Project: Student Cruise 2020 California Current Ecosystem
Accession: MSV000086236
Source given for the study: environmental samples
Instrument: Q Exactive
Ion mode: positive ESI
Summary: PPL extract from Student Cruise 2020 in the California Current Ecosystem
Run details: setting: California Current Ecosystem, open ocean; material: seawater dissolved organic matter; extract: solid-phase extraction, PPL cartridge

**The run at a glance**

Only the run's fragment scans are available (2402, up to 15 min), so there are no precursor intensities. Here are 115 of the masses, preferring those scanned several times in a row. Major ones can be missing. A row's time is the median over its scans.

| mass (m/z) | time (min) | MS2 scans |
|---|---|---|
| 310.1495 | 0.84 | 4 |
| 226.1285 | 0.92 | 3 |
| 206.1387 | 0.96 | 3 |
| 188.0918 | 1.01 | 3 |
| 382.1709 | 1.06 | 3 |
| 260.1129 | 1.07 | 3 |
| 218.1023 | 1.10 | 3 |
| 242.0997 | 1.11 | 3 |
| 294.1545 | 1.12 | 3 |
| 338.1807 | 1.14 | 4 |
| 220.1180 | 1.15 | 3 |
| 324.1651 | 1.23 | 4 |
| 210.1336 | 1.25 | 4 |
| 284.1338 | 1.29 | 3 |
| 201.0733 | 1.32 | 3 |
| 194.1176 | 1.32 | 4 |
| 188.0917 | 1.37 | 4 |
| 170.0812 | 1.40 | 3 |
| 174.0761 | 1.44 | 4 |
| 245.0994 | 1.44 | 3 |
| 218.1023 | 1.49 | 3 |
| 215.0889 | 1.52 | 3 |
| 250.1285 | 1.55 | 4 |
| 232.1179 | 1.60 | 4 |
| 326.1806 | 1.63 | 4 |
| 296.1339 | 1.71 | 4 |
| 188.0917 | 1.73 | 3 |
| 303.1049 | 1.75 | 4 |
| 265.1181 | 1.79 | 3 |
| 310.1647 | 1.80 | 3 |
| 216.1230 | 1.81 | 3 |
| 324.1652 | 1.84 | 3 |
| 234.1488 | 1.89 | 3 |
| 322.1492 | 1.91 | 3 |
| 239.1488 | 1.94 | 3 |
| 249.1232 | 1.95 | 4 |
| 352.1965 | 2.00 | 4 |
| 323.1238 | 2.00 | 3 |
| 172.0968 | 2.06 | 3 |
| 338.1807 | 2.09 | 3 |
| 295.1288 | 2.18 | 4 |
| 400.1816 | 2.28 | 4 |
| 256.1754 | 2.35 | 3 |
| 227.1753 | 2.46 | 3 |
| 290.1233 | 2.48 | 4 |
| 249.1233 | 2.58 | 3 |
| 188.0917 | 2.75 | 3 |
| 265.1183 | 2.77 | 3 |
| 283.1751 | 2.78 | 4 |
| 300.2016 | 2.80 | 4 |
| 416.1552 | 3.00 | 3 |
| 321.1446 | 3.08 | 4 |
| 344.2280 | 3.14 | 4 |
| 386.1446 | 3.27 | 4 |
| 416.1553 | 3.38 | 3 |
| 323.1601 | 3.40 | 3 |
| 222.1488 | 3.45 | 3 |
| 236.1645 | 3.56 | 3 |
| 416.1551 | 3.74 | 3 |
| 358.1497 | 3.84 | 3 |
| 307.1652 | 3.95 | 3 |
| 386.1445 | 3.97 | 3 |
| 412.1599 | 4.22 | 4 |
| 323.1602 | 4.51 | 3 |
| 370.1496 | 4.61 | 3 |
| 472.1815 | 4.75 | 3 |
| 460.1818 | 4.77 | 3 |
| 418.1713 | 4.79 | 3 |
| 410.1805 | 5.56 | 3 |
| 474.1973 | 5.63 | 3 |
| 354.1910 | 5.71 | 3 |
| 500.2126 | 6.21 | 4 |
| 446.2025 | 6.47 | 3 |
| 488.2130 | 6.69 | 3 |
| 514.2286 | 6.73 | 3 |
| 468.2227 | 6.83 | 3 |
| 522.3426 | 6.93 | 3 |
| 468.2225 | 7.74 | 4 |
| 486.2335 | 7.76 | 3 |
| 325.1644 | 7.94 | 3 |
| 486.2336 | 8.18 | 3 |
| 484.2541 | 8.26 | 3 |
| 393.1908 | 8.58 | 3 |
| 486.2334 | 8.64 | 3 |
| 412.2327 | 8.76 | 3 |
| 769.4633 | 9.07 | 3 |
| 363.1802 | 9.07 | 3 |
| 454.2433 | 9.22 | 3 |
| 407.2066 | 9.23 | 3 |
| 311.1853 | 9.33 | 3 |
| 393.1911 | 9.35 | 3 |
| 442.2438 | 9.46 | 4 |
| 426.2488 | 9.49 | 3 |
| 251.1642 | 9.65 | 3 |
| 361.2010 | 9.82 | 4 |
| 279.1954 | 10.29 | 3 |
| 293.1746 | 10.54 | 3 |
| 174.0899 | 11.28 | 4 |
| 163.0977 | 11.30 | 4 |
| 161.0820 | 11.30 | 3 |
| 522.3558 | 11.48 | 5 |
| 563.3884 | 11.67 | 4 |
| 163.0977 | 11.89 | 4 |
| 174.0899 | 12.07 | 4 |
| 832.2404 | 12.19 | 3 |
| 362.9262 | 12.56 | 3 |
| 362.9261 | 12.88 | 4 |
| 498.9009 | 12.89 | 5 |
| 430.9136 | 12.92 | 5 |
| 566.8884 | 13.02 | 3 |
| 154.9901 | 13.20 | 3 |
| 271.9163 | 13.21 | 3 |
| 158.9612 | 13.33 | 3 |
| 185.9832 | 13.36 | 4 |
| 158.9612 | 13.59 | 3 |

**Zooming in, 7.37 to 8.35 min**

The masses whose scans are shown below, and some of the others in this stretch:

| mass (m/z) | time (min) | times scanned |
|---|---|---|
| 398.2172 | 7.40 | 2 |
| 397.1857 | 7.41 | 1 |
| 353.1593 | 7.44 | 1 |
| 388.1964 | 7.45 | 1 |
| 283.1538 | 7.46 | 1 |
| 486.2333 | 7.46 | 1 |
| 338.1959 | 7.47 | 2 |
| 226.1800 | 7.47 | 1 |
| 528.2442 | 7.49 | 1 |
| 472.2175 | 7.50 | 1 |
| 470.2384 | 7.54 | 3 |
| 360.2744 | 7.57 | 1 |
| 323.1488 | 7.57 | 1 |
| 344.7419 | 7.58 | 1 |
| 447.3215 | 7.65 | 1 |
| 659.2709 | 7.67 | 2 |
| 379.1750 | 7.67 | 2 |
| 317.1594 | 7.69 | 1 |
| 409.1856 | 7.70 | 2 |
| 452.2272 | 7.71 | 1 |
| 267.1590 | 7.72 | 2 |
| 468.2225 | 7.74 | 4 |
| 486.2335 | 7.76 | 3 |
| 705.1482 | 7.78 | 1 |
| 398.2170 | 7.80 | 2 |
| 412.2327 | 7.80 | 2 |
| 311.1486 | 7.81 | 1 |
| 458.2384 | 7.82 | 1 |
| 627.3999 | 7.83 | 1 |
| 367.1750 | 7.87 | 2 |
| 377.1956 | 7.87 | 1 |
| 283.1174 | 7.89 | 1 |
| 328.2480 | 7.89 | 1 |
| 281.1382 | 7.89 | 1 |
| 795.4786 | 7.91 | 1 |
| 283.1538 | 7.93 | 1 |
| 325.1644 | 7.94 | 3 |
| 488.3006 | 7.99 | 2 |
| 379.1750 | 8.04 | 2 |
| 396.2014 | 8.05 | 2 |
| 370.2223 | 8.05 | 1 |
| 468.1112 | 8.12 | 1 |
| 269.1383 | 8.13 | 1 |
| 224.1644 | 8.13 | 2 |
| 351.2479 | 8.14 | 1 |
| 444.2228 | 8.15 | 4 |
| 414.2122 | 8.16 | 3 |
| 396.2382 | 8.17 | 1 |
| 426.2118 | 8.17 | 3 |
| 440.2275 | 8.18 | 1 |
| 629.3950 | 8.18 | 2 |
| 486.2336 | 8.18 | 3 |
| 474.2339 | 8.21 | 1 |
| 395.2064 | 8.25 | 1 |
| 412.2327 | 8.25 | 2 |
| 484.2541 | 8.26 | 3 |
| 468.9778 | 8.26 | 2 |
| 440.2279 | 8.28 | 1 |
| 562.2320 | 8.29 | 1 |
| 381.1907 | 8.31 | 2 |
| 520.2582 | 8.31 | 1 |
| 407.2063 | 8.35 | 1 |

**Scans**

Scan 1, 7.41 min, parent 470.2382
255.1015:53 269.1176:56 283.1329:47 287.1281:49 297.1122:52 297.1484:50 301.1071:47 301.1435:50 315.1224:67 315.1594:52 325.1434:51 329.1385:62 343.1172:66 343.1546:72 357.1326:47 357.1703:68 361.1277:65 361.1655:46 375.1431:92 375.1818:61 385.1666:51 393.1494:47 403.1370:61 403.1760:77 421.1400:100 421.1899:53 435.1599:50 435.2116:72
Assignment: Ion C23H36NO9+, likely [M+NH4]+ of C23H32O9; structure open.

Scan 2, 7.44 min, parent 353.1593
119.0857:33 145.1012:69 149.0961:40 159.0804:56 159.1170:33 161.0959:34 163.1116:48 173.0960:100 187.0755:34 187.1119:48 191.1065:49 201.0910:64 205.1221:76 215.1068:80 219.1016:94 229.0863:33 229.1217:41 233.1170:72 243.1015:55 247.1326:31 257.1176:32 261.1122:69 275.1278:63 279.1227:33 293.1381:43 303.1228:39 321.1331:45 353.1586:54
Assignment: Ion C18H25O7+, likely [M+H]+ of C18H24O7; structure open.
Assigned peaks:
  m/z 353.1586 precursor
  m/z 303.1228 C17H19O5+
  m/z 279.1227 C15H19O5+
  m/z 275.1278 C16H19O4+
  m/z 261.1122 C15H17O4+
  m/z 257.1176 C16H17O3+
  m/z 243.1015 C15H15O3+
  m/z 233.1170 C14H17O3+
  m/z 219.1016 C13H15O3+
  m/z 215.1068 C14H15O2+
  m/z 205.1221 C13H17O2+
  m/z 201.0910 C13H13O2+
  m/z 191.1065 C12H15O2+
  m/z 187.1119 C13H15O+
  m/z 187.0755 C12H11O2+
  m/z 173.0960 C12H13O+
  m/z 163.1116 C11H15O+
  m/z 161.0959 C11H13O+
  m/z 159.1170 C12H15+
  m/z 159.0804 C11H11O+
  m/z 149.0961 C10H13O+
  m/z 145.1012 C11H13+
  m/z 119.0857 C9H11+

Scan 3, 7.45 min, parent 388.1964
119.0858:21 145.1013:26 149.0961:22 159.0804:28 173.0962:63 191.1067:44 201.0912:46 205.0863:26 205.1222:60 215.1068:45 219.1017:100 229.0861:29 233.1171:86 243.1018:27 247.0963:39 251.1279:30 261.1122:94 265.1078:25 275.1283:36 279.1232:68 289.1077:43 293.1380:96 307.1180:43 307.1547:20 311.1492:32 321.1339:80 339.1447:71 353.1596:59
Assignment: Ion C18H30NO8+, likely [M+NH4]+ of C18H26O8; structure open.
Assigned peaks:
  m/z 353.1596 C18H25O7+
  m/z 339.1447 C17H23O7+
  m/z 321.1339 C17H21O6+
  m/z 311.1492 C16H23O6+
  m/z 307.1547 C17H23O5+
  m/z 307.1180 C16H19O6+
  m/z 289.1077 C16H17O5+
  m/z 279.1232 C15H19O5+
  m/z 275.1283 C16H19O4+
  m/z 261.1122 C15H17O4+
  m/z 251.1279 C14H19O4+
  m/z 243.1018 C15H15O3+
  m/z 205.1222 C13H17O2+
  m/z 205.0863 C12H13O3+
  m/z 201.0912 C13H13O2+
  m/z 191.1067 C12H15O2+
  m/z 173.0962 C12H13O+
  m/z 159.0804 C11H11O+
  m/z 149.0961 C10H13O+
  m/z 145.1013 C11H13+
  m/z 119.0858 C9H11+

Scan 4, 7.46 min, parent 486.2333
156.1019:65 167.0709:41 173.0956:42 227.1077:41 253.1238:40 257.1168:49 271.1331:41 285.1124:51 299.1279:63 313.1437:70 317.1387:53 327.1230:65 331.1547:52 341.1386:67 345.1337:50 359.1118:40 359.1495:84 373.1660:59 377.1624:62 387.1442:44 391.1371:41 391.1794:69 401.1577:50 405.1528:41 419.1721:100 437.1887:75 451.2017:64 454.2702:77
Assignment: Ion formula C23H36NO10+; adduct and structure open.

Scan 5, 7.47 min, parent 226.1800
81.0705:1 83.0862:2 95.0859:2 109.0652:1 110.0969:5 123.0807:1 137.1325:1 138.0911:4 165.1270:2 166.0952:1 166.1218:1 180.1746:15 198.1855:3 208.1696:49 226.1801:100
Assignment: Ion C13H24NO2+, likely [M+H]+ of C13H23NO2; structure open.
Assigned peaks:
  m/z 226.1801 precursor
  m/z 208.1696 C13H22NO+
  m/z 198.1855 C12H24NO+
  m/z 180.1746 C12H22N+
  m/z 138.0911 C8H12NO+
  m/z 110.0969 C7H12N+

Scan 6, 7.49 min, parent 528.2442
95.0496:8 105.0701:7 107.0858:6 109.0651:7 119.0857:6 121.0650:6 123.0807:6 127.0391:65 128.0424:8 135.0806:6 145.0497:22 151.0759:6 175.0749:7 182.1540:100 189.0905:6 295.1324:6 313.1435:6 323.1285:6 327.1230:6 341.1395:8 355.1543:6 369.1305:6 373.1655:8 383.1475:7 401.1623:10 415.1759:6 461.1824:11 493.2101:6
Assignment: Ion formula probably C25H38NO11+. Another ion of the same compound would help confirm this.
Assigned peaks:
  m/z 461.1824 C24H29O9+
  m/z 415.1759 C23H27O7+
  m/z 182.1540 C11H20NO+
  m/z 151.0759 C9H11O2+
  m/z 145.0497 C6H9O4+
  m/z 135.0806 C9H11O+
  m/z 127.0391 C6H7O3+
  m/z 123.0807 C8H11O+
  m/z 121.0650 C8H9O+
  m/z 119.0857 C9H11+
  m/z 109.0651 C7H9O+
  m/z 107.0858 C8H11+
  m/z 105.0701 C8H9+
  m/z 95.0496 C6H7O+

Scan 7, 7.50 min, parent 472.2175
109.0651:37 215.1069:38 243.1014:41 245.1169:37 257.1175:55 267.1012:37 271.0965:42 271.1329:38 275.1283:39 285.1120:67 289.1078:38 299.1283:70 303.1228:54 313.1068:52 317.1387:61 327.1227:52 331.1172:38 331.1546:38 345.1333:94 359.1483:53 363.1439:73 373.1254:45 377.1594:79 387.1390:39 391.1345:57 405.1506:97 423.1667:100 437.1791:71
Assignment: Ion C22H34NO10+, likely [M+NH4]+ of C22H30O10; structure open.

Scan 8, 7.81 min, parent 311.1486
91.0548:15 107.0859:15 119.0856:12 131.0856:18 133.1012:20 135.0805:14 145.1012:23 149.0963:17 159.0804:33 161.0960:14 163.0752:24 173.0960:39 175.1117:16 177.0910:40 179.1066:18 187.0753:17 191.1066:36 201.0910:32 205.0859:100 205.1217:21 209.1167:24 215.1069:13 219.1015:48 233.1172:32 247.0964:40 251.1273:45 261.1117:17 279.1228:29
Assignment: Ion C16H23O6+, likely [M+H]+ of C16H22O6; structure open.
Assigned peaks:
  m/z 279.1228 C15H19O5+
  m/z 247.0964 C14H15O4+
  m/z 233.1172 C14H17O3+
  m/z 219.1015 C13H15O3+
  m/z 215.1069 C14H15O2+
  m/z 205.0859 C12H13O3+
  m/z 201.0910 C13H13O2+
  m/z 191.1066 C12H15O2+
  m/z 179.1066 C11H15O2+
  m/z 177.0910 C11H13O2+
  m/z 175.1117 C12H15O+
  m/z 173.0960 C12H13O+
  m/z 163.0752 C10H11O2+
  m/z 161.0960 C11H13O+
  m/z 159.0804 C11H11O+
  m/z 149.0963 C10H13O+
  m/z 145.1012 C11H13+
  m/z 135.0805 C9H11O+
  m/z 133.1012 C10H13+
  m/z 131.0856 C10H11+
  m/z 119.0856 C9H11+
  m/z 107.0859 C8H11+
  m/z 91.0548 C7H7+
Ranked candidates for C16H22O6 [M+H]+:
  COC(=O)CCc1oc(CCCC(C)=O)c(C)c1C(=O)OC, p=0.15
  trimethyl 6,7-dimethylidenecyclooctane-1,1,4-tricarboxylate, C=C1CC(C(=O)OC)CCC(C(=O)OC)(C(=O)OC)CC1=C, p=0.03
  other, p=0.82

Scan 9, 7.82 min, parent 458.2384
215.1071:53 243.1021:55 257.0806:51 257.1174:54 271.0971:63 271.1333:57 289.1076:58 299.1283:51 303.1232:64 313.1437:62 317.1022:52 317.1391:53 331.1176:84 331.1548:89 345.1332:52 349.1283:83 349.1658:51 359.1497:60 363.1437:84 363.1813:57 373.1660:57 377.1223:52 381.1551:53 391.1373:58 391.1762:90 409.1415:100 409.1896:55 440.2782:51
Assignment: Ion C22H36NO9+, likely [M+NH4]+ of C22H32O9; structure open. Much of the strong signal is not assigned to this ion.

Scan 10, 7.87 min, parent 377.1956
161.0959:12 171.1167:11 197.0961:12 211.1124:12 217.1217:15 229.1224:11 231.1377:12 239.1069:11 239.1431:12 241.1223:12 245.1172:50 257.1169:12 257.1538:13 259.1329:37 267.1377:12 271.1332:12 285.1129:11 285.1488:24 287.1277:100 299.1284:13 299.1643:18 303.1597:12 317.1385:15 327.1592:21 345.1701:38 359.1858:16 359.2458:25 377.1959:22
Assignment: Ion C21H29O6+, likely [M+H]+ of C21H28O6; structure open.
Assigned peaks:
  m/z 377.1959 precursor
  m/z 359.1858 C21H27O5+
  m/z 345.1701 C20H25O5+
  m/z 327.1592 C20H23O4+
  m/z 317.1385 C18H21O5+
  m/z 303.1597 C18H23O4+
  m/z 299.1643 C19H23O3+
  m/z 299.1284 C18H19O4+
  m/z 287.1277 C17H19O4+
  m/z 285.1488 C18H21O3+
  m/z 271.1332 C17H19O3+
  m/z 259.1329 C16H19O3+
  m/z 257.1538 C17H21O2+
  m/z 245.1172 C15H17O3+
  m/z 241.1223 C16H17O2+
  m/z 239.1431 C17H19O+
  m/z 231.1377 C15H19O2+
  m/z 229.1224 C15H17O2+
  m/z 211.1124 C15H15O+
  m/z 197.0961 C14H13O+
  m/z 171.1167 C13H15+
  m/z 161.0959 C11H13O+

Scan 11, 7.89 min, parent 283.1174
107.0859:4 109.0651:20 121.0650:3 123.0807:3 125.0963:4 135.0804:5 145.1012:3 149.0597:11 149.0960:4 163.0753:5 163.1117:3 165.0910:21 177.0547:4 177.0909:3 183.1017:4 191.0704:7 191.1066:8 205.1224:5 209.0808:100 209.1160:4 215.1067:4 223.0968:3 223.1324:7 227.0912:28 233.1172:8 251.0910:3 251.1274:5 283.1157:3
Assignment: Ion C14H19O6+, likely [M+H]+ of C14H18O6; structure open.
Assigned peaks:
  m/z 283.1157 precursor
  m/z 227.0912 C11H15O5+
  m/z 209.0808 C11H13O4+
  m/z 205.1224 C13H17O2+
  m/z 191.1066 C12H15O2+
  m/z 191.0704 C11H11O3+
  m/z 183.1017 C10H15O3+
  m/z 165.0910 C10H13O2+
  m/z 163.0753 C10H11O2+
  m/z 149.0960 C10H13O+
  m/z 149.0597 C9H9O2+
  m/z 135.0804 C9H11O+
  m/z 125.0963 C8H13O+
  m/z 109.0651 C7H9O+
  m/z 107.0859 C8H11+

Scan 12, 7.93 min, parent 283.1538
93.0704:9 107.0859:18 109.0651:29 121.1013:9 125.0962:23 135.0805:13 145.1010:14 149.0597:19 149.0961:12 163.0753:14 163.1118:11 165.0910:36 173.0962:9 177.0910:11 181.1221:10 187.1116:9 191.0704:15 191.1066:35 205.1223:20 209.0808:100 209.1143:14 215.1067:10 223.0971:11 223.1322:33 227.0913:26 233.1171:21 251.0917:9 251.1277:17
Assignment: Ion C15H23O5+, likely [M+H]+ of C15H22O5; structure open.
Assigned peaks:
  m/z 251.1277 C14H19O4+
  m/z 233.1171 C14H17O3+
  m/z 227.0913 C11H15O5+
  m/z 223.0971 C12H15O4+
  m/z 215.1067 C14H15O2+
  m/z 209.0808 C11H13O4+
  m/z 205.1223 C13H17O2+
  m/z 191.1066 C12H15O2+
  m/z 187.1116 C13H15O+
  m/z 181.1221 C11H17O2+
  m/z 177.0910 C11H13O2+
  m/z 173.0962 C12H13O+
  m/z 165.0910 C10H13O2+
  m/z 163.1118 C11H15O+
  m/z 163.0753 C10H11O2+
  m/z 149.0961 C10H13O+
  m/z 149.0597 C9H9O2+
  m/z 145.1010 C11H13+
  m/z 135.0805 C9H11O+
  m/z 125.0962 C8H13O+
  m/z 121.1013 C9H13+
  m/z 109.0651 C7H9O+
  m/z 107.0859 C8H11+
  m/z 93.0704 C7H9+

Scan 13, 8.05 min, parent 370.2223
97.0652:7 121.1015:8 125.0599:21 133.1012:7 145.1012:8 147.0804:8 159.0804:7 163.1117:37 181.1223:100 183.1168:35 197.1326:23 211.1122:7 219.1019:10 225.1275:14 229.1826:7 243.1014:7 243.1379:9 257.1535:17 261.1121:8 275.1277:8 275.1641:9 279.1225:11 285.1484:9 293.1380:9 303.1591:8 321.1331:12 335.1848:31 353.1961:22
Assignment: Ion C19H32NO6+, likely [M+NH4]+ of C19H28O6; structure open.
Assigned peaks:
  m/z 353.1961 C19H29O6+
  m/z 303.1591 C18H23O4+
  m/z 285.1484 C18H21O3+
  m/z 275.1641 C17H23O3+
  m/z 257.1535 C17H21O2+
  m/z 243.1379 C16H19O2+
  m/z 225.1275 C16H17O+
  m/z 197.1326 C15H17+
  m/z 183.1168 C14H15+
  m/z 181.1223 C11H17O2+
  m/z 163.1117 C11H15O+
  m/z 159.0804 C11H11O+
  m/z 147.0804 C10H11O+
  m/z 145.1012 C11H13+
  m/z 133.1012 C10H13+
  m/z 125.0599 C7H9O2+
  m/z 121.1015 C9H13+
  m/z 97.0652 C6H9O+

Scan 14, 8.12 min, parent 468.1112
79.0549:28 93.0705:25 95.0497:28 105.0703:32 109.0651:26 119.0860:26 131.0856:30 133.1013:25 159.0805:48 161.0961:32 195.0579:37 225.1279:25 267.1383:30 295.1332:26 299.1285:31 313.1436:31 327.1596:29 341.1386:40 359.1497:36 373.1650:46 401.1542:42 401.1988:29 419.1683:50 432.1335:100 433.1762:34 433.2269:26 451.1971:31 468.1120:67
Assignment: Low-mass fragments fit 159.0805 C11H11O+, 133.1013 C10H13+, 131.0856 C10H11+, 119.0860 C9H11+, 109.0651 C7H9O+, 105.0703 C8H9+, 95.0497 C6H7O+, 93.0705 C7H9+, 79.0549 C6H7+.

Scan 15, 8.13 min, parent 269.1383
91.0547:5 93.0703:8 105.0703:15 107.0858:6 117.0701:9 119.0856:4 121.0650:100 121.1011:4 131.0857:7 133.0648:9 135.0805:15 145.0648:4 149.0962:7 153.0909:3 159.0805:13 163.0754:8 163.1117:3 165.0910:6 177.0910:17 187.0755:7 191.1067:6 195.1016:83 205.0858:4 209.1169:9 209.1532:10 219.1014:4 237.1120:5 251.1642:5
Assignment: Ion C14H21O5+, likely [M+H]+ of C14H20O5; structure open.
Assigned peaks:
  m/z 237.1120 C13H17O4+
  m/z 219.1014 C13H15O3+
  m/z 205.0858 C12H13O3+
  m/z 195.1016 C11H15O3+
  m/z 191.1067 C12H15O2+
  m/z 187.0755 C12H11O2+
  m/z 177.0910 C11H13O2+
  m/z 165.0910 C10H13O2+
  m/z 163.0754 C10H11O2+
  m/z 159.0805 C11H11O+
  m/z 149.0962 C10H13O+
  m/z 145.0648 C10H9O+
  m/z 135.0805 C9H11O+
  m/z 133.0648 C9H9O+
  m/z 131.0857 C10H11+
  m/z 121.0650 C8H9O+
  m/z 119.0856 C9H11+
  m/z 117.0701 C9H9+
  m/z 107.0858 C8H11+
  m/z 105.0703 C8H9+
  m/z 93.0703 C7H9+
  m/z 91.0547 C7H7+

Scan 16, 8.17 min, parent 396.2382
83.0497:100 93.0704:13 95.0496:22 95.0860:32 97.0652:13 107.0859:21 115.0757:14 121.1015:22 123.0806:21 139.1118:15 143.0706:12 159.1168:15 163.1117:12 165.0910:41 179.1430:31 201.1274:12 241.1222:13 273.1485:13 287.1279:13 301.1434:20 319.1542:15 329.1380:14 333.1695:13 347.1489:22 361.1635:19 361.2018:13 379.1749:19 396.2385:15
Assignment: Ion C21H34NO6+, likely [M+NH4]+ of C21H30O6; structure open.
Assigned peaks:
  m/z 396.2385 precursor
  m/z 361.2018 C21H29O5+
  m/z 319.1542 C18H23O5+
  m/z 201.1274 C14H17O+
  m/z 179.1430 C12H19O+
  m/z 165.0910 C10H13O2+
  m/z 163.1117 C11H15O+
  m/z 159.1168 C12H15+
  m/z 143.0706 C7H11O3+
  m/z 139.1118 C9H15O+
  m/z 123.0806 C8H11O+
  m/z 121.1015 C9H13+
  m/z 115.0757 C6H11O2+
  m/z 107.0859 C8H11+
  m/z 97.0652 C6H9O+
  m/z 95.0860 C7H11+
  m/z 95.0496 C6H7O+
  m/z 93.0704 C7H9+
  m/z 83.0497 C5H7O+

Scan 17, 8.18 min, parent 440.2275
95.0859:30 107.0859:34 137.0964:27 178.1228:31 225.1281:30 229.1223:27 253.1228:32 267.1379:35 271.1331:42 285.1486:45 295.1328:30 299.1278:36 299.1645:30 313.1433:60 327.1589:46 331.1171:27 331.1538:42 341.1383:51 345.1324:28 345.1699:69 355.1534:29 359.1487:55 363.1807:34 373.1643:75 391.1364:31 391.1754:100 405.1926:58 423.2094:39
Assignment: Ion formula C22H34NO8+; adduct and structure open.
Assigned peaks:
  m/z 405.1926 C22H29O7+
  m/z 391.1754 C21H27O7+
  m/z 363.1807 C20H27O6+
  m/z 345.1699 C20H25O5+
  m/z 299.1645 C19H23O3+
  m/z 295.1328 C19H19O3+
  m/z 229.1223 C15H17O2+
  m/z 225.1281 C16H17O+
  m/z 178.1228 C11H16NO+
  m/z 137.0964 C9H13O+
  m/z 107.0859 C8H11+
  m/z 95.0859 C7H11+

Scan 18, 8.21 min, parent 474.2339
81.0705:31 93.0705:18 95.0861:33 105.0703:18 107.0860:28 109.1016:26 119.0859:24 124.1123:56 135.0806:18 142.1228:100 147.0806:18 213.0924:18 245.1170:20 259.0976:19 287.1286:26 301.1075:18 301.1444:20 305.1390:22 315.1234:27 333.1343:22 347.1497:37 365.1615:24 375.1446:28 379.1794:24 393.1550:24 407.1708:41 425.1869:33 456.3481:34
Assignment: Ion formula probably C22H36NO10+. Another ion of the same compound would help confirm this.
Assigned peaks:
  m/z 407.1708 C21H27O8+
  m/z 393.1550 C20H25O8+
  m/z 375.1446 C20H23O7+
  m/z 365.1615 C19H25O7+
  m/z 347.1497 C19H23O6+
  m/z 259.0976 C15H15O4+
  m/z 245.1170 C15H17O3+
  m/z 213.0924 C14H13O2+
  m/z 147.0806 C10H11O+
  m/z 142.1228 C8H16NO+
  m/z 135.0806 C9H11O+
  m/z 124.1123 C8H14N+
  m/z 119.0859 C9H11+
  m/z 109.1016 C8H13+
  m/z 107.0860 C8H11+
  m/z 105.0703 C8H9+
  m/z 95.0861 C7H11+
  m/z 93.0705 C7H9+
  m/z 81.0705 C6H9+

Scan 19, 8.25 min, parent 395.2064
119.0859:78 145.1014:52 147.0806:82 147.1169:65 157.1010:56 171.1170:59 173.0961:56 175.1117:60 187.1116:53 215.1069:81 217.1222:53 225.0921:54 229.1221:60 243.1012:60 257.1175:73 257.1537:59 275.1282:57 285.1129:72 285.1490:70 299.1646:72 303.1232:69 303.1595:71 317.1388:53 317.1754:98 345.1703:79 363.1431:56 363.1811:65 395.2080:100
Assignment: Ion C21H31O7+, likely [M+H]+ of C21H30O7; structure open.
Assigned peaks:
  m/z 395.2080 precursor
  m/z 363.1811 C20H27O6+
  m/z 345.1703 C20H25O5+
  m/z 317.1754 C19H25O4+
  m/z 317.1388 C18H21O5+
  m/z 303.1595 C18H23O4+
  m/z 299.1646 C19H23O3+
  m/z 285.1490 C18H21O3+
  m/z 275.1282 C16H19O4+
  m/z 257.1537 C17H21O2+
  m/z 229.1221 C15H17O2+
  m/z 217.1222 C14H17O2+
  m/z 215.1069 C14H15O2+
  m/z 187.1116 C13H15O+
  m/z 175.1117 C12H15O+
  m/z 173.0961 C12H13O+
  m/z 171.1170 C13H15+
  m/z 157.1010 C12H13+
  m/z 147.1169 C11H15+
  m/z 147.0806 C10H11O+
  m/z 145.1014 C11H13+
  m/z 119.0859 C9H11+

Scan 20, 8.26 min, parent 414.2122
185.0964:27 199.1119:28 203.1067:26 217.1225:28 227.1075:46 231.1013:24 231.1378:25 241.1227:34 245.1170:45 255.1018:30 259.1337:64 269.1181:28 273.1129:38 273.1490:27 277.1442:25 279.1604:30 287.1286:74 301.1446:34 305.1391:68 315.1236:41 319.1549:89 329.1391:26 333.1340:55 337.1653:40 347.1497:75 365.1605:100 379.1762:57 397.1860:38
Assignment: Ion C20H32NO8+, likely [M+NH4]+ of C20H28O8; structure open.
Assigned peaks:
  m/z 397.1860 C20H29O8+
  m/z 379.1762 C20H27O7+
  m/z 365.1605 C19H25O7+
  m/z 347.1497 C19H23O6+
  m/z 337.1653 C18H25O6+
  m/z 333.1340 C18H21O6+
  m/z 329.1391 C19H21O5+
  m/z 319.1549 C18H23O5+
  m/z 315.1236 C18H19O5+
  m/z 305.1391 C17H21O5+
  m/z 301.1446 C18H21O4+
  m/z 287.1286 C17H19O4+
  m/z 279.1604 C16H23O4+
  m/z 277.1442 C16H21O4+
  m/z 273.1490 C17H21O3+
  m/z 269.1181 C17H17O3+
  m/z 231.1378 C15H19O2+
  m/z 227.1075 C15H15O2+
  m/z 217.1225 C14H17O2+
  m/z 203.1067 C13H15O2+
  m/z 199.1119 C14H15O+
  m/z 185.0964 C13H13O+

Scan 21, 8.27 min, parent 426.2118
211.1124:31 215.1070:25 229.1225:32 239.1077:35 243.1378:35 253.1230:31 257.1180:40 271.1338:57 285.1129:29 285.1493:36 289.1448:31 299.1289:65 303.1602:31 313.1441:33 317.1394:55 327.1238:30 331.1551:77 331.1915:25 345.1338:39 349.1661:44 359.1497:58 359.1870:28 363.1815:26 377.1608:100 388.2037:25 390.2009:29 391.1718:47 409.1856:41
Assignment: Ion C21H32NO8+, likely [M+NH4]+ of C21H28O8; structure open.
Assigned peaks:
  m/z 377.1608 C20H25O7+
  m/z 363.1815 C20H27O6+
  m/z 359.1497 C20H23O6+
  m/z 349.1661 C19H25O6+
  m/z 345.1338 C19H21O6+
  m/z 331.1915 C20H27O4+
  m/z 331.1551 C19H23O5+
  m/z 327.1238 C19H19O5+
  m/z 317.1394 C18H21O5+
  m/z 313.1441 C19H21O4+
  m/z 303.1602 C18H23O4+
  m/z 299.1289 C18H19O4+
  m/z 289.1448 C17H21O4+
  m/z 285.1493 C18H21O3+
  m/z 243.1378 C16H19O2+
  m/z 229.1225 C15H17O2+
  m/z 215.1070 C14H15O2+
  m/z 211.1124 C15H15O+

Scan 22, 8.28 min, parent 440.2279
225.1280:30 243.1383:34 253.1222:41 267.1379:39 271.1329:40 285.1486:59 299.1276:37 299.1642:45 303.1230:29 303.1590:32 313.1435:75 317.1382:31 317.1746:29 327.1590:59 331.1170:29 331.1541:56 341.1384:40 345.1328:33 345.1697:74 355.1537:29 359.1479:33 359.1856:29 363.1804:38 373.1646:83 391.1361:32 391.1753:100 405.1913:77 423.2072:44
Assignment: Ion formula C22H34NO8+; adduct and structure open.
Assigned peaks:
  m/z 405.1913 C22H29O7+
  m/z 391.1753 C21H27O7+
  m/z 363.1804 C20H27O6+
  m/z 359.1856 C21H27O5+
  m/z 345.1697 C20H25O5+
  m/z 341.1384 C20H21O5+
  m/z 331.1541 C19H23O5+
  m/z 313.1435 C19H21O4+
  m/z 299.1642 C19H23O3+
  m/z 243.1383 C16H19O2+
  m/z 225.1280 C16H17O+

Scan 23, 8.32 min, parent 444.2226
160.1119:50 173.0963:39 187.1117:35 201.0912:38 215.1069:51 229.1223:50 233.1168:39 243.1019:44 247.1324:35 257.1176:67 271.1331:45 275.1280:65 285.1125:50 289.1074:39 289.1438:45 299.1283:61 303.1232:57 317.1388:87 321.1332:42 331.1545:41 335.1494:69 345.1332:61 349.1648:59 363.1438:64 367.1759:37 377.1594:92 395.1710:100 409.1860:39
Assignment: Ion formula C21H34NO9+; adduct and structure open.
Assigned peaks:
  m/z 409.1860 C21H29O8+
  m/z 395.1710 C20H27O8+
  m/z 367.1759 C19H27O7+
  m/z 349.1648 C19H25O6+
  m/z 335.1494 C18H23O6+
  m/z 331.1545 C19H23O5+
  m/z 317.1388 C18H21O5+
  m/z 299.1283 C18H19O4+
  m/z 243.1019 C15H15O3+
  m/z 229.1223 C15H17O2+
  m/z 215.1069 C14H15O2+
  m/z 201.0912 C13H13O2+
  m/z 187.1117 C13H15O+
  m/z 173.0963 C12H13O+
  m/z 160.1119 C11H14N+

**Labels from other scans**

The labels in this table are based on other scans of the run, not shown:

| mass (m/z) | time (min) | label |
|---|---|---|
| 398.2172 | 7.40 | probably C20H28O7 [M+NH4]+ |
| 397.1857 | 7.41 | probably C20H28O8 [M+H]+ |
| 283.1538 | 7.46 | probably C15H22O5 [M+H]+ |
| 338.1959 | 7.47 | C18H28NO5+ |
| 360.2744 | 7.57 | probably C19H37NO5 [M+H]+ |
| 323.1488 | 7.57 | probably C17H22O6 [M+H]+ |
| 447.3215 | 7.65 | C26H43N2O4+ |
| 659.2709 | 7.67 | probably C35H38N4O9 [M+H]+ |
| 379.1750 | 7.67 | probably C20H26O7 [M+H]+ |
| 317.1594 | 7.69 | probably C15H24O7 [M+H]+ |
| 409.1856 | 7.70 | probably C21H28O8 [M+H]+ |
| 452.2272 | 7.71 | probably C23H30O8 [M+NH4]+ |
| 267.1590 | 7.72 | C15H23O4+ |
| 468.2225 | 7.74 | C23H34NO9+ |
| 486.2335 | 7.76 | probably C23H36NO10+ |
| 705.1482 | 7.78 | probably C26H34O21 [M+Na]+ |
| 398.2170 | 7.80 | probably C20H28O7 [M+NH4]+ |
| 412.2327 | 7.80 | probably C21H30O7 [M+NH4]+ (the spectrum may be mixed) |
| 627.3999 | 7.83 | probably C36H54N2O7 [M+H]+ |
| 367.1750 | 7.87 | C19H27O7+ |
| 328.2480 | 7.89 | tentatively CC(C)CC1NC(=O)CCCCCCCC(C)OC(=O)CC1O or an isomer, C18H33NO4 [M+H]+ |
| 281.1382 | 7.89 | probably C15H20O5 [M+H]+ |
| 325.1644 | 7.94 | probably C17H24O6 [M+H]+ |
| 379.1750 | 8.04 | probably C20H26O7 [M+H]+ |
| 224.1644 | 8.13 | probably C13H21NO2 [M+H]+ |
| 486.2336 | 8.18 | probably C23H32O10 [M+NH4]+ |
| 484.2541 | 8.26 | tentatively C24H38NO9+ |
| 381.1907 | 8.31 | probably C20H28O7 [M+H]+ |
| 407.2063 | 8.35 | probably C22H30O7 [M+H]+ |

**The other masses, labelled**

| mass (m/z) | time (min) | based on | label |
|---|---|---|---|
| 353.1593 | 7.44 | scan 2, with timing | probably [M+H-H2O]+ of the molecule that gives 388.1964 (C18H26O8) |
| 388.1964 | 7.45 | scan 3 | probably C18H26O8 [M+NH4]+ |
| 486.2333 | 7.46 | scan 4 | probably C23H36NO10+ |
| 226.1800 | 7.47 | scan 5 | probably C13H23NO2 [M+H]+ |
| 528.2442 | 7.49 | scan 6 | tentatively C25H38NO11+ |
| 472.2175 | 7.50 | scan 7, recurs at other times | probably C22H30O10 [M+NH4]+ (perhaps background, or a peak's tail) |
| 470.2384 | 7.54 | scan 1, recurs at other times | probably C23H32O9 [M+NH4]+ (perhaps background, or a peak's tail) |
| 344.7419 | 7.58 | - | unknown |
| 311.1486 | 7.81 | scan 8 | probably C16H22O6 [M+H]+ |
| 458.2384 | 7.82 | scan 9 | probably C22H32O9 [M+NH4]+ (the spectrum may be mixed) |
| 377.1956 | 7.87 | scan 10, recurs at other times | probably C21H28O6 [M+H]+ (perhaps background, or a peak's tail) |
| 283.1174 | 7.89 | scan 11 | probably C14H18O6 [M+H]+ |
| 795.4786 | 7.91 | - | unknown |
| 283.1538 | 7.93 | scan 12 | probably C15H22O5 [M+H]+ |
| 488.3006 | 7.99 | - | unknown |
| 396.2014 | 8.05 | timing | probably [M+NH4]+ of the molecule that gives 379.1750 (C20H26O7) |
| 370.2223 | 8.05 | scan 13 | probably C19H28O6 [M+NH4]+ |
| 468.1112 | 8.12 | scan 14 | unknown |
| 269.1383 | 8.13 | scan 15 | probably C14H20O5 [M+H]+ |
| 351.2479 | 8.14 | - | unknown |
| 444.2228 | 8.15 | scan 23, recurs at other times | C21H34NO9+ (perhaps background, or a peak's tail) |
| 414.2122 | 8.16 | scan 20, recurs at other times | probably C20H28O8 [M+NH4]+ (perhaps background, or a peak's tail) |
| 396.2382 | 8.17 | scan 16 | probably C21H30O6 [M+NH4]+ |
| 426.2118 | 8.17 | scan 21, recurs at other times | probably C21H28O8 [M+NH4]+ (perhaps background, or a peak's tail) |
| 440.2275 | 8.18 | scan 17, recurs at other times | C22H34NO8+ (perhaps background, or a peak's tail) |
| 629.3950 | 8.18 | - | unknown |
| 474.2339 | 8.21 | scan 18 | tentatively C22H36NO10+ |
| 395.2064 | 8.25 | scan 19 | probably C21H30O7 [M+H]+ |
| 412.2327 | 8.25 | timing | probably [M+NH4]+ of the molecule that gives 395.2064 (C21H30O7) |
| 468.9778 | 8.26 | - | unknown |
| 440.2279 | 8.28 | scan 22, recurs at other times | C22H34NO8+ (perhaps background, or a peak's tail) |
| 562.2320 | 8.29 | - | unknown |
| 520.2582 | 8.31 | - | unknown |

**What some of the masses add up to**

- At 7.45 min, 2 masses probably come from one molecule, C18H26O8: 388.1964 [M+NH4]+ and 353.1593 [M+H-H2O]+.
- At 8.04 min, 2 masses probably come from one molecule, C20H26O7: 379.1750 [M+H]+ and 396.2014 [M+NH4]+.
- At 8.25 min, 2 masses probably come from one molecule, C21H30O7: 395.2064 [M+H]+ and 412.2327 [M+NH4]+.